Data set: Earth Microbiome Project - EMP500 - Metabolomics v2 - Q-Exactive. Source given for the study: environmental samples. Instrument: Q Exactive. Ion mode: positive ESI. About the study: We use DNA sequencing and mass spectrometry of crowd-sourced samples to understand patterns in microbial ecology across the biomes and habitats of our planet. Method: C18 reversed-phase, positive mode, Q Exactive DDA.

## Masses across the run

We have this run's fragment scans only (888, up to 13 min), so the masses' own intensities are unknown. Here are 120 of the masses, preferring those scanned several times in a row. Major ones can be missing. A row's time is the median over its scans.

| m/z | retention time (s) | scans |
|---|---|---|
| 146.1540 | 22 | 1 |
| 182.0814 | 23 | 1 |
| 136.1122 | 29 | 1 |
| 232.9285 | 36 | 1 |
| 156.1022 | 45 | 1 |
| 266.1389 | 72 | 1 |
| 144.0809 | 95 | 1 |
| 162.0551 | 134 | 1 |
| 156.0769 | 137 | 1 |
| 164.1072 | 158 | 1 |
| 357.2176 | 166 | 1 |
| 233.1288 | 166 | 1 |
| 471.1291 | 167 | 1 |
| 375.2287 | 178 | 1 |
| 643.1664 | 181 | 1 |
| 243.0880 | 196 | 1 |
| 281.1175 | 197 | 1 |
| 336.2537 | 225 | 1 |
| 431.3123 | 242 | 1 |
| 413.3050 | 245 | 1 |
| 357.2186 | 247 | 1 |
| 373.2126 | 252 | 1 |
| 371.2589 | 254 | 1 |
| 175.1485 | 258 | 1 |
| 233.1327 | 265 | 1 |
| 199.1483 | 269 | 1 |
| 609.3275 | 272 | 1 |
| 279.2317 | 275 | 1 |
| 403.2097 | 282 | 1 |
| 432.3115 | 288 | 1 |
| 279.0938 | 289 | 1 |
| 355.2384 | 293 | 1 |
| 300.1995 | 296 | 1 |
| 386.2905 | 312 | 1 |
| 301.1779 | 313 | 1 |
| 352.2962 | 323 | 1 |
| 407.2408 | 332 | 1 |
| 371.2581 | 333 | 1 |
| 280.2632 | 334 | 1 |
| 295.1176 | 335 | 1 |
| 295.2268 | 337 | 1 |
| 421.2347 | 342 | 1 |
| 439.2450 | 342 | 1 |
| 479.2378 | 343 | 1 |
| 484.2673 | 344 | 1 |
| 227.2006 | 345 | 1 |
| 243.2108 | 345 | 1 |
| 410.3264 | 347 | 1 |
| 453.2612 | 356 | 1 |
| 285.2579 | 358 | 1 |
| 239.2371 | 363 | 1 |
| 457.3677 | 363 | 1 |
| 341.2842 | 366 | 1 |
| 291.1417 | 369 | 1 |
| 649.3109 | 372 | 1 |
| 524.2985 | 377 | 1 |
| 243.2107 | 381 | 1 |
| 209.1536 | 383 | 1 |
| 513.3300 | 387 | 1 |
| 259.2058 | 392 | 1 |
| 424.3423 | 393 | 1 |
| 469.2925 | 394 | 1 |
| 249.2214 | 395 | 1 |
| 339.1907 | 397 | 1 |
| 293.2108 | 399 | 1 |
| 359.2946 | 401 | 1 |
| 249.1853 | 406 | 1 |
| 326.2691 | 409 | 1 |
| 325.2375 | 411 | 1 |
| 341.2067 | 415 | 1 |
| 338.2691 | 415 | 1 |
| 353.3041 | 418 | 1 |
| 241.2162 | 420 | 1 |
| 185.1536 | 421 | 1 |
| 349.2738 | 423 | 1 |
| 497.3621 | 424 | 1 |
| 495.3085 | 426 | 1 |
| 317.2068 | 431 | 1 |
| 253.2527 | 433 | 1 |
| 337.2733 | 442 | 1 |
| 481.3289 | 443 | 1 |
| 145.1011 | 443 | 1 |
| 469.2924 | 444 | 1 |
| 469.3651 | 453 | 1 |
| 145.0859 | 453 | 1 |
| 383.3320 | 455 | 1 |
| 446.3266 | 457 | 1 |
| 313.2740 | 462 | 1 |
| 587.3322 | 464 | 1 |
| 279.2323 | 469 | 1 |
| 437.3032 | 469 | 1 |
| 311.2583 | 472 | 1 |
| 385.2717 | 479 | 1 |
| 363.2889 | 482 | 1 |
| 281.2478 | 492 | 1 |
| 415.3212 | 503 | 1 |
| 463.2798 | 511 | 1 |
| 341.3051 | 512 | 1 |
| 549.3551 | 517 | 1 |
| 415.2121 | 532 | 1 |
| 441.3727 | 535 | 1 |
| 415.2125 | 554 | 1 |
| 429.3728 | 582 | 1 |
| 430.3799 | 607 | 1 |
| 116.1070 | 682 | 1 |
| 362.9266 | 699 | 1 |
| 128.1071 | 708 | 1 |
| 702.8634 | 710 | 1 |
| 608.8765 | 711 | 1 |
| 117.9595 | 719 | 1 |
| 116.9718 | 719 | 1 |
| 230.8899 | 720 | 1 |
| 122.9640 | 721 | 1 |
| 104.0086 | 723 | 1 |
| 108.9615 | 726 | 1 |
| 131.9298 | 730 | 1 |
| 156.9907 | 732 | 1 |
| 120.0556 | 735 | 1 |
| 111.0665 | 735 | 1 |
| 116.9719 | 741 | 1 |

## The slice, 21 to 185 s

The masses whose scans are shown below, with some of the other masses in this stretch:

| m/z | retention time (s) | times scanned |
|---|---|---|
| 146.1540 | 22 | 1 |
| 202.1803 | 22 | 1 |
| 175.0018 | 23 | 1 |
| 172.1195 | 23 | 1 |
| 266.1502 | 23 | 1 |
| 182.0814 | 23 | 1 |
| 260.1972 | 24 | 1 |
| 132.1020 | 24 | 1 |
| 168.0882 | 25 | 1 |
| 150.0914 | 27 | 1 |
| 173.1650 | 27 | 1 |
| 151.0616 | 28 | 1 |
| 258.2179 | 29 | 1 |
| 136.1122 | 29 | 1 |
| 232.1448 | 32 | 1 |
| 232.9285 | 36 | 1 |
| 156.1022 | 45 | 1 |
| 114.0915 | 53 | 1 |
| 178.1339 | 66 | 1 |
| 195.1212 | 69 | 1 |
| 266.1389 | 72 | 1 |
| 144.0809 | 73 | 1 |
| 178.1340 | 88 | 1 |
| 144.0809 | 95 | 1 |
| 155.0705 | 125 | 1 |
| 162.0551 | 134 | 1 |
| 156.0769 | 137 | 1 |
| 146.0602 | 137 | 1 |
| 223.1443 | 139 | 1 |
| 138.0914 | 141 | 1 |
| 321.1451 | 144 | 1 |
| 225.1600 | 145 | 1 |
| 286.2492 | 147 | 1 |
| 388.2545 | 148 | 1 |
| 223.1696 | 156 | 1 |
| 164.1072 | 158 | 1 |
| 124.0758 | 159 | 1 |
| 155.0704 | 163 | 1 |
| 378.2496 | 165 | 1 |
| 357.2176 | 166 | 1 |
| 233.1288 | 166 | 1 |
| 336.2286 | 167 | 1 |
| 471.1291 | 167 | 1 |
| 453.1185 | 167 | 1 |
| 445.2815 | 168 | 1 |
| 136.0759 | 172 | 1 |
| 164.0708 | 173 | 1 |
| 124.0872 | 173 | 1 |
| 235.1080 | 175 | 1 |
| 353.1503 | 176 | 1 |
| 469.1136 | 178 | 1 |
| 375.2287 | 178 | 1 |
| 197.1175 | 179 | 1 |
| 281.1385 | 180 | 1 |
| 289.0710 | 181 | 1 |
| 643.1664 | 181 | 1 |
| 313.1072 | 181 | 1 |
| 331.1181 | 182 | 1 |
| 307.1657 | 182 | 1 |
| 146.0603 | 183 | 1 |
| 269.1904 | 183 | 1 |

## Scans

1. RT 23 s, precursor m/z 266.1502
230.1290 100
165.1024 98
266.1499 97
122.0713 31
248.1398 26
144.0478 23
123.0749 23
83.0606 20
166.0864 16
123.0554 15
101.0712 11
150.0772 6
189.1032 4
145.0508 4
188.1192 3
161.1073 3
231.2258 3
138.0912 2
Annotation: Ion formula probably C13H20N3O3+.
Peaks:
  266.1499: precursor
  248.1398: C13H18N3O2+ (H2O lost)
  230.1290: C13H16N3O+ (2 H2O lost)
  189.1032: C11H13N2O+ (C2H7NO2 lost)
  166.0864: C9H12NO2+
  165.1024: C9H13N2O+
  123.0554: C6H7N2O+
  122.0713: C6H8N3+
  101.0712: C4H9N2O+
  83.0606: C4H7N2+

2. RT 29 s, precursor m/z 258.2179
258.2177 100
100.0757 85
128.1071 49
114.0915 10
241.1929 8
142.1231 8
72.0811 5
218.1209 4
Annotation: Likely formula C13H27N3O2 ([M+H]+, ion C13H28N3O2+).
Candidates for C13H27N3O2 [M+H]+, with the chance of each:
  CCCC(=O)NCCCCNCCCNC(C)=O (in silico): 0.12
  CCCC(=O)NCCCNCCCCNC(C)=O (in silico): 0.07
  other: 0.81
Peaks:
  258.2177: precursor
  142.1231: C8H16NO+
  128.1071: C7H14NO+
  114.0915: C6H12NO+
  100.0757: C5H10NO+
  72.0811: C4H10N+

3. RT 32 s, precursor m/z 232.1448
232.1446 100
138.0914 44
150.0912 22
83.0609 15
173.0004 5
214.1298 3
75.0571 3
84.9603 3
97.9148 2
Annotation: Likely formula C13H17N3O ([M+H]+, ion C13H18N3O+).
Peaks:
  232.1446: precursor
  150.0912: C9H12NO+ (C4H6N2 lost)
  138.0914: C8H12NO+ (C5H6N2 lost)
  83.0609: C4H7N2+

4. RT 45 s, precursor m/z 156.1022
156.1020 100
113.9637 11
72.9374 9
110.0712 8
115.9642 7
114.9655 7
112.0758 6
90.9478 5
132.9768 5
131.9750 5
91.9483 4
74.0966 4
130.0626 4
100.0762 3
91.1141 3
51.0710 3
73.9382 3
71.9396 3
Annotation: Ion formula C8H14NO2+; adduct and structure open. This scan alone may not settle the call.

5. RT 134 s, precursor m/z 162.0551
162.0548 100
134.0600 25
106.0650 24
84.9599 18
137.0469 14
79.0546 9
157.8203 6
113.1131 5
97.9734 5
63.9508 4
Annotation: Ion formula C9H8NO2+; adduct and structure open.
Candidates for C9H7NO2 [M+H]+, with the chance of each:
  1-Methylisatin, CN1C(=O)C(=O)c2ccccc21: 0.41
  Cn1c2occc2c2ccoc21: 0.03
  other: 0.56
Peaks:
  162.0548: precursor
  137.0469: C7H7NO2+•
  134.0600: C8H8NO+ (CO lost)
  106.0650: C7H8N+ (C2O2 lost)
  79.0546: C6H7+ (C3HNO2 lost)

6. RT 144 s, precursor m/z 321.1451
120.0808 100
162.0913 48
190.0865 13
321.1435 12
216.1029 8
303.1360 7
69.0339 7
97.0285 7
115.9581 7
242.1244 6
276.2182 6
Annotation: Ion formula probably C16H21N2O5+. Likely class: Carboxylic acids and derivatives.
Peaks:
  321.1435: precursor
  216.1029: C13H14NO2+
  190.0865: C11H12NO2+
  162.0913: C10H12NO+
  120.0808: C8H10N+
  97.0285: C5H5O2+
  69.0339: C4H5O+

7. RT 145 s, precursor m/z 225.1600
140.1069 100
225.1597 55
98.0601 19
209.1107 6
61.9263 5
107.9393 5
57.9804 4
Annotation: Likely formula C12H20N2O2 ([M+H]+, ion C12H21N2O2+).
Peaks:
  225.1597: precursor
  140.1069: C8H14NO+ (C4H7NO lost)
  98.0601: C5H8NO+

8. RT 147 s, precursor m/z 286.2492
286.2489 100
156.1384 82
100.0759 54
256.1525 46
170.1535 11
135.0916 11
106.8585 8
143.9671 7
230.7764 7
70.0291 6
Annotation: Likely formula C15H31N3O2 ([M+H]+, ion C15H32N3O2+).
Candidates for C15H31N3O2 [M+H]+, with the chance of each:
  CCCCCC(=O)NCCCCNCCCNC(C)=O (in silico): 0.09
  CC(=O)NCCCCNCCCNC(=O)C(C)C(C)C (in silico): 0.04
  CCCCCC(=O)NCCCNCCCCNC(C)=O (in silico): 0.04
  CC(=O)NCCCNCCCCNC(=O)C(C)C(C)C (in silico): 0.03
  other: 0.80
Peaks:
  286.2489: precursor
  170.1535: C10H20NO+
  156.1384: C9H18NO+
  135.0916: C8H11N2+
  100.0759: C5H10NO+
  70.0291: C3H4NO+

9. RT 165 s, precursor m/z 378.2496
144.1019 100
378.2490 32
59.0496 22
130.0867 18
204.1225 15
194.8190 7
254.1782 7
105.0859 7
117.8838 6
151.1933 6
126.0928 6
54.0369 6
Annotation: Likely formula C19H31N5O3 ([M+H]+, ion C19H32N5O3+). Likely class: Carboxylic acids and derivatives. This scan alone may not settle the call.
Peaks:
  378.2490: precursor
  144.1019: C7H14NO2+
  130.0867: C6H12NO2+
  59.0496: C3H7O+

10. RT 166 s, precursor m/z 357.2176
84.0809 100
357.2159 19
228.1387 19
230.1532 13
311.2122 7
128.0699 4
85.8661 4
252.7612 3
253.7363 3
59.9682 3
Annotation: Ion formula C21H29N2O3+; adduct and structure open. Likely class: Carboxylic acids and derivatives.
Peaks:
  357.2159: precursor
  311.2122: C20H27N2O+ (CH2O2 lost)
  230.1532: C15H20NO+
  228.1387: C15H18NO+
  84.0809: C5H10N+

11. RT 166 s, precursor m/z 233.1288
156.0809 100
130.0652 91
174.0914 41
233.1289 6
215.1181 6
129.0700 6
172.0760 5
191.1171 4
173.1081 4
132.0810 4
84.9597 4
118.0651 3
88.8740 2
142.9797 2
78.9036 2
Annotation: Tentatively N-acetyl-l-tryptophanol, CC(=O)NC(CO)Cc1c[nH]c2ccccc12 (C13H16N2O2, [M+H]+). Likely class: Indoles and derivatives.
Candidates for C13H16N2O2 [M+H]+, with the chance of each:
  N-acetyl-l-tryptophanol, CC(=O)NC(CO)Cc1c[nH]c2ccccc12: 0.62
  other: 0.38
Peaks:
  233.1289: precursor
  215.1181: C13H15N2O+ (H2O lost)
  191.1171: C11H15N2O+ (C2H2O lost)
  174.0914: C11H12NO+ (C2H5NO lost)
  172.0760: C11H10NO+ (C2H7NO lost)
  156.0809: C11H10N+ (C2H7NO2 lost)
  130.0652: C9H8N+
  129.0700: C10H9+

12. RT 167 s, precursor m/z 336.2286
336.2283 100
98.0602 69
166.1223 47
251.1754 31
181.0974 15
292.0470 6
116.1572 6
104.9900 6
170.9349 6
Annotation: Ion formula probably C18H30N3O3+.
Candidates for C18H29N3O3 [M+H]+, with the chance of each:
  1-[3,5-bis(2-oxopyrrolidin-1-yl)hexyl]pyrrolidin-2-one, CC(CC(CCN1CCCC1=O)N1CCCC1=O)N1CCCC1=O: 0.16
  other: 0.84
Peaks:
  336.2283: precursor
  251.1754: C14H23N2O2+ (C4H7NO lost)
  181.0974: C9H13N2O2+
  166.1223: C10H16NO+
  98.0602: C5H8NO+

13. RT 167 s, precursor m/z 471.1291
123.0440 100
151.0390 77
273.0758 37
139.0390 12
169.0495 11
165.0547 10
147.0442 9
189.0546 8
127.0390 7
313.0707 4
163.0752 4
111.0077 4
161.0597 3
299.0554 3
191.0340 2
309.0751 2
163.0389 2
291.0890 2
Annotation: Ion formula probably C24H23O10+.
Peaks:
  313.0707: C17H13O6+
  273.0758: C15H13O5+
  189.0546: C11H9O3+
  169.0495: C8H9O4+
  165.0547: C9H9O3+
  151.0390: C8H7O3+
  147.0442: C9H7O2+
  139.0390: C7H7O3+
  127.0390: C6H7O3+
  123.0440: C7H7O2+

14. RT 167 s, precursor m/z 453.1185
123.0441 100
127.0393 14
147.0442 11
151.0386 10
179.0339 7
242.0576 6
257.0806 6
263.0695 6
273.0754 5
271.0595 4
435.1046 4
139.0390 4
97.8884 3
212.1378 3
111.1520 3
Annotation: Ion formula C24H21O9+; adduct and structure open.
Peaks:
  273.0754: C15H13O5+
  271.0595: C15H11O5+
  263.0695: C17H11O3+
  257.0806: C15H13O4+
  179.0339: C9H7O4+
  151.0386: C8H7O3+
  147.0442: C9H7O2+
  127.0393: C6H7O3+
  123.0441: C7H7O2+

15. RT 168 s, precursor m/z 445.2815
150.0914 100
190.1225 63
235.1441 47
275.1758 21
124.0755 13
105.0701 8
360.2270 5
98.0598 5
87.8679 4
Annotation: Tentative formulas, best first: C24H37N4O4+ 0.69. The first would be C24H36N4O4 as [M+H]+. Under C24H37N4O4+: assigned ions: 275.1758 C16H23N2O2+, 235.1441 C13H19N2O2+, 190.1225 C12H16NO+, 150.0914 C9H12NO+, 124.0755 C7H10NO+, 105.0701 C8H9+, 98.0598 C5H8NO+. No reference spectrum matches.

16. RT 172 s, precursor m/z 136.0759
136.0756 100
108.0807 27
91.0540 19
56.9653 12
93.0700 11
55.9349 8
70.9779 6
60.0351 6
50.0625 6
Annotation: Ion formula C8H10NO+; adduct and structure open. This scan alone may not settle the call.
Peaks:
  136.0756: precursor
  108.0807: C7H10N+ (CO lost)
  93.0700: C7H9+ (HNCO lost)
  91.0540: C7H7+ (CH3NO lost)

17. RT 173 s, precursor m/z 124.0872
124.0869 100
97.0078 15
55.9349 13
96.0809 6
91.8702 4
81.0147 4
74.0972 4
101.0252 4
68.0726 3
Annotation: Ion formula probably C6H10N3+. This scan alone may not settle the call.

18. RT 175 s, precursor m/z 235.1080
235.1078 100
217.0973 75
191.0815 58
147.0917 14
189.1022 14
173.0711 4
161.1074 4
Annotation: Tentatively 4-(2-hydroxyethyl)-6,7-dimethyl-1H-quinoxaline-2,3-dione, Cc1cc2[nH]c(=O)c(=O)n(CCO)c2cc1C (C12H14N2O3, [M+H]+).
Candidates for C12H14N2O3 [M+H]+, with the chance of each:
  4-(2-hydroxyethyl)-6,7-dimethyl-1H-quinoxaline-2,3-dione, Cc1cc2[nH]c(=O)c(=O)n(CCO)c2cc1C: 0.56
  other: 0.44
Peaks:
  235.1078: precursor
  217.0973: C12H13N2O2+ (H2O lost)
  191.0815: C10H11N2O2+ (C2H4O lost)
  189.1022: C11H13N2O+ (CH2O2 lost)
  173.0711: C10H9N2O+ (C2H6O2 lost)
  161.1074: C10H13N2+ (C2H2O3 lost)
  147.0917: C9H11N2+ (C3H4O3 lost)

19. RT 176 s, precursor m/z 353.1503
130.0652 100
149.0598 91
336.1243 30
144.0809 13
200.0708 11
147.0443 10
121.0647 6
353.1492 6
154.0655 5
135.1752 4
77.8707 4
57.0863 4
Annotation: Ion formula C20H21N2O4+; adduct and structure open. Likely class: Carboxylic acids and derivatives.
Peaks:
  353.1492: precursor
  336.1243: C20H18NO4+ (NH3 lost)
  200.0708: C12H10NO2+
  154.0655: C11H8N+
  149.0598: C9H9O2+
  147.0443: C9H7O2+
  144.0809: C10H10N+
  130.0652: C9H8N+
  121.0647: C8H9O+

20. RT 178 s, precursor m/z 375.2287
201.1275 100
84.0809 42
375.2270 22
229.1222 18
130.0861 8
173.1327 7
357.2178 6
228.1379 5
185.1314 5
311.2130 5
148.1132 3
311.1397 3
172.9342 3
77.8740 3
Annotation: Ion formula probably C21H31N2O4+.
Peaks:
  375.2270: precursor
  357.2178: C21H29N2O3+ (H2O lost)
  311.2130: C20H27N2O+ (CH2O2 + H2O lost)
  229.1222: C15H17O2+
  228.1379: C15H18NO+
  201.1275: C14H17O+
  173.1327: C13H17+
  130.0861: C6H12NO2+
  84.0809: C5H10N+

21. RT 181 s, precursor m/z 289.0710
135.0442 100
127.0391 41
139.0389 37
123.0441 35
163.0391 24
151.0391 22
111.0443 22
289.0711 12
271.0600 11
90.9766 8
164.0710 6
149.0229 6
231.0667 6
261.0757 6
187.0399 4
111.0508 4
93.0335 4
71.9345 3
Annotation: Ion formula C15H13O6+; adduct and structure open.
Peaks:
  289.0711: precursor
  271.0600: C15H11O5+ (H2O lost)
  261.0757: C14H13O5+ (CO lost)
  187.0399: C11H7O3+
  163.0391: C9H7O3+
  151.0391: C8H7O3+
  149.0229: C8H5O3+
  139.0389: C7H7O3+
  135.0442: C8H7O2+
  127.0391: C6H7O3+
  123.0441: C7H7O2+
  111.0443: C6H7O2+

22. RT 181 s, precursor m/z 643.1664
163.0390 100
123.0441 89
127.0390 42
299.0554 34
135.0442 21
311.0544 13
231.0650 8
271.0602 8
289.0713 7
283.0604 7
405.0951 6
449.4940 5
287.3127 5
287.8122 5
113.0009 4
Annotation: Likely formula C31H30O15 ([M+H]+, ion C31H31O15+).
Peaks:
  311.0544: C17H11O6+
  299.0554: C16H11O6+
  289.0713: C15H13O6+
  283.0604: C16H11O5+
  271.0602: C15H11O5+
  231.0650: C13H11O4+
  163.0390: C9H7O3+
  135.0442: C8H7O2+
  127.0390: C6H7O3+
  123.0441: C7H7O2+

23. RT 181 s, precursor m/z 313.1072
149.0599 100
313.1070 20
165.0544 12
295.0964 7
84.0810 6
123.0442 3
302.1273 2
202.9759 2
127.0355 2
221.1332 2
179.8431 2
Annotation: Ion formula C18H17O5+; adduct and structure open.
Peaks:
  313.1070: precursor
  295.0964: C18H15O4+ (H2O lost)
  165.0544: C9H9O3+
  149.0599: C9H9O2+

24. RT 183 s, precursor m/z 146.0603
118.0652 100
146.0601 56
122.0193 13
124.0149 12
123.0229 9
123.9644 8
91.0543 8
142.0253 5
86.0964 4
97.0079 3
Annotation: Ion formula C9H8NO+; adduct and structure open. Likely class: Indoles and derivatives.
Peaks:
  146.0601: precursor
  118.0652: C8H8N+ (CO lost)
  91.0543: C7H7+ (C2HNO lost)

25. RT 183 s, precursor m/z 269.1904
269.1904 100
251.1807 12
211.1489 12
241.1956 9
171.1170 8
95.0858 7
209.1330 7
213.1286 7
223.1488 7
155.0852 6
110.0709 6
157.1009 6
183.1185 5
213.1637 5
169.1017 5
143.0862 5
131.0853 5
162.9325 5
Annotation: Ion formula C19H25O+; adduct and structure open.
Peaks:
  269.1904: precursor
  241.1956: C18H25+ (CO lost)
  223.1488: C17H19+ (C2H6O lost)
  213.1637: C16H21+ (C3H4O lost)
  211.1489: C16H19+ (C3H6O lost)
  209.1330: C16H17+ (C3H8O lost)
  171.1170: C13H15+ (C6H10O lost)
  169.1017: C13H13+
  157.1009: C12H13+
  155.0852: C12H11+
  143.0862: C11H11+
  131.0853: C10H11+
  95.0858: C7H11+

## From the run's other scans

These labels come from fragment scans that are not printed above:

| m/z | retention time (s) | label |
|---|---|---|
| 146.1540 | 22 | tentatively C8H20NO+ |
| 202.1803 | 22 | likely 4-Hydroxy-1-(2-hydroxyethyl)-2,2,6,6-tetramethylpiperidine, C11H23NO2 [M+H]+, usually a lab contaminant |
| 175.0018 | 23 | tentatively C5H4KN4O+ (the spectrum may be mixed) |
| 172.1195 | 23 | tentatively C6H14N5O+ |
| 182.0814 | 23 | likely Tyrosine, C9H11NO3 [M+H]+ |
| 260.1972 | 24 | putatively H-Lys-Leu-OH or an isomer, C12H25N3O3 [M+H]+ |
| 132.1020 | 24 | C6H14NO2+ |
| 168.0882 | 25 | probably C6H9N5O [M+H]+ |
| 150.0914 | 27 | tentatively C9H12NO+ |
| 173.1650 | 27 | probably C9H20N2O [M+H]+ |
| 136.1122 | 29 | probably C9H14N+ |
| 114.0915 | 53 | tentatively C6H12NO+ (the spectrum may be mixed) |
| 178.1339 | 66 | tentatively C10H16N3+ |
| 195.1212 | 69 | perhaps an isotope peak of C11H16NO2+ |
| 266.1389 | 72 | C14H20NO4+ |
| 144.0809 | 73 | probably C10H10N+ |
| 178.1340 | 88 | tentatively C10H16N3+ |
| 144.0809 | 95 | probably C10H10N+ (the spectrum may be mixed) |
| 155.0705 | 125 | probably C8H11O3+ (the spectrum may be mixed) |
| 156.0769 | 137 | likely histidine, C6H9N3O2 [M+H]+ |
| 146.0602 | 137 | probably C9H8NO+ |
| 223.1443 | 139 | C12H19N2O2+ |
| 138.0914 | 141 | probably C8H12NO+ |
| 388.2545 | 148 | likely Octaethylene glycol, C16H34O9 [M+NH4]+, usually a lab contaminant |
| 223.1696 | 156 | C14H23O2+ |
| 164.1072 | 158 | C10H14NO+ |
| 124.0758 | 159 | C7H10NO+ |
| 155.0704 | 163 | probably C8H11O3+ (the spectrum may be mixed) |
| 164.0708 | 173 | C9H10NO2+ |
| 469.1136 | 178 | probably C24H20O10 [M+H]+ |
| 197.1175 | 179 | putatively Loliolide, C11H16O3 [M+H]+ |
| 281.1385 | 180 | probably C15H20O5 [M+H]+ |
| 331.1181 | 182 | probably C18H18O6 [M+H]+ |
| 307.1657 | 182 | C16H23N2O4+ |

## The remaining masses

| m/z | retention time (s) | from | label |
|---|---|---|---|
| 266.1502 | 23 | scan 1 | tentatively C13H20N3O3+ |
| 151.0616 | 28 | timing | probably [M+H-NH3]+ of the molecule that gives 168.0882 (C6H9N5O) |
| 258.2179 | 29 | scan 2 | probably C13H27N3O2 [M+H]+ |
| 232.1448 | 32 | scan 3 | probably C13H17N3O [M+H]+ |
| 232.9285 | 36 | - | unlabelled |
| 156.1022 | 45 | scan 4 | probably C8H14NO2+ |
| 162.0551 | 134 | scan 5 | C9H8NO2+ |
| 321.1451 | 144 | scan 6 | tentatively C16H21N2O5+ |
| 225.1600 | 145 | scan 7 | probably C12H20N2O2 [M+H]+ |
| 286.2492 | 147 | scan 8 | probably C15H31N3O2 [M+H]+ |
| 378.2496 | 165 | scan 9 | probably C19H31N5O3 [M+H]+ |
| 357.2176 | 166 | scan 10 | C21H29N2O3+ |
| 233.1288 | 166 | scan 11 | tentatively N-acetyl-l-tryptophanol, C13H16N2O2 [M+H]+ |
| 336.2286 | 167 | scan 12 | tentatively C18H30N3O3+ |
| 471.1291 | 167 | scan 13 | tentatively C24H23O10+ |
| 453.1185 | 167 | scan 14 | C24H21O9+ |
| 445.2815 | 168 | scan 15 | unlabelled |
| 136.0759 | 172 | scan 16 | probably C8H10NO+ |
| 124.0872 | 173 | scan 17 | tentatively C6H10N3+ |
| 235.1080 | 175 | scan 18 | tentatively 4-(2-hydroxyethyl)-6,7-dimethyl-1H-quinoxaline-2,3-dione, C12H14N2O3 [M+H]+ |
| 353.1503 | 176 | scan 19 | C20H21N2O4+ |
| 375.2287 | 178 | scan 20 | tentatively C21H31N2O4+ |
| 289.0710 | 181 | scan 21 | C15H13O6+ |
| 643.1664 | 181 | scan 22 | probably C31H30O15 [M+H]+ |
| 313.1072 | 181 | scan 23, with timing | probably [M+H-H2O]+ of the molecule that gives 331.1181 (C18H18O6) |
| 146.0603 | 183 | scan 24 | C9H8NO+ |
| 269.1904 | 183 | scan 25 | C19H25O+ |

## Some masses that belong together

- At 25 s, 2 masses probably come from one molecule, C6H9N5O: 168.0882 [M+H]+ and 151.0616 [M+H-NH3]+.
- At 182 s, 2 masses probably come from one molecule, C18H18O6: 331.1181 [M+H]+ and 313.1072 [M+H-H2O]+.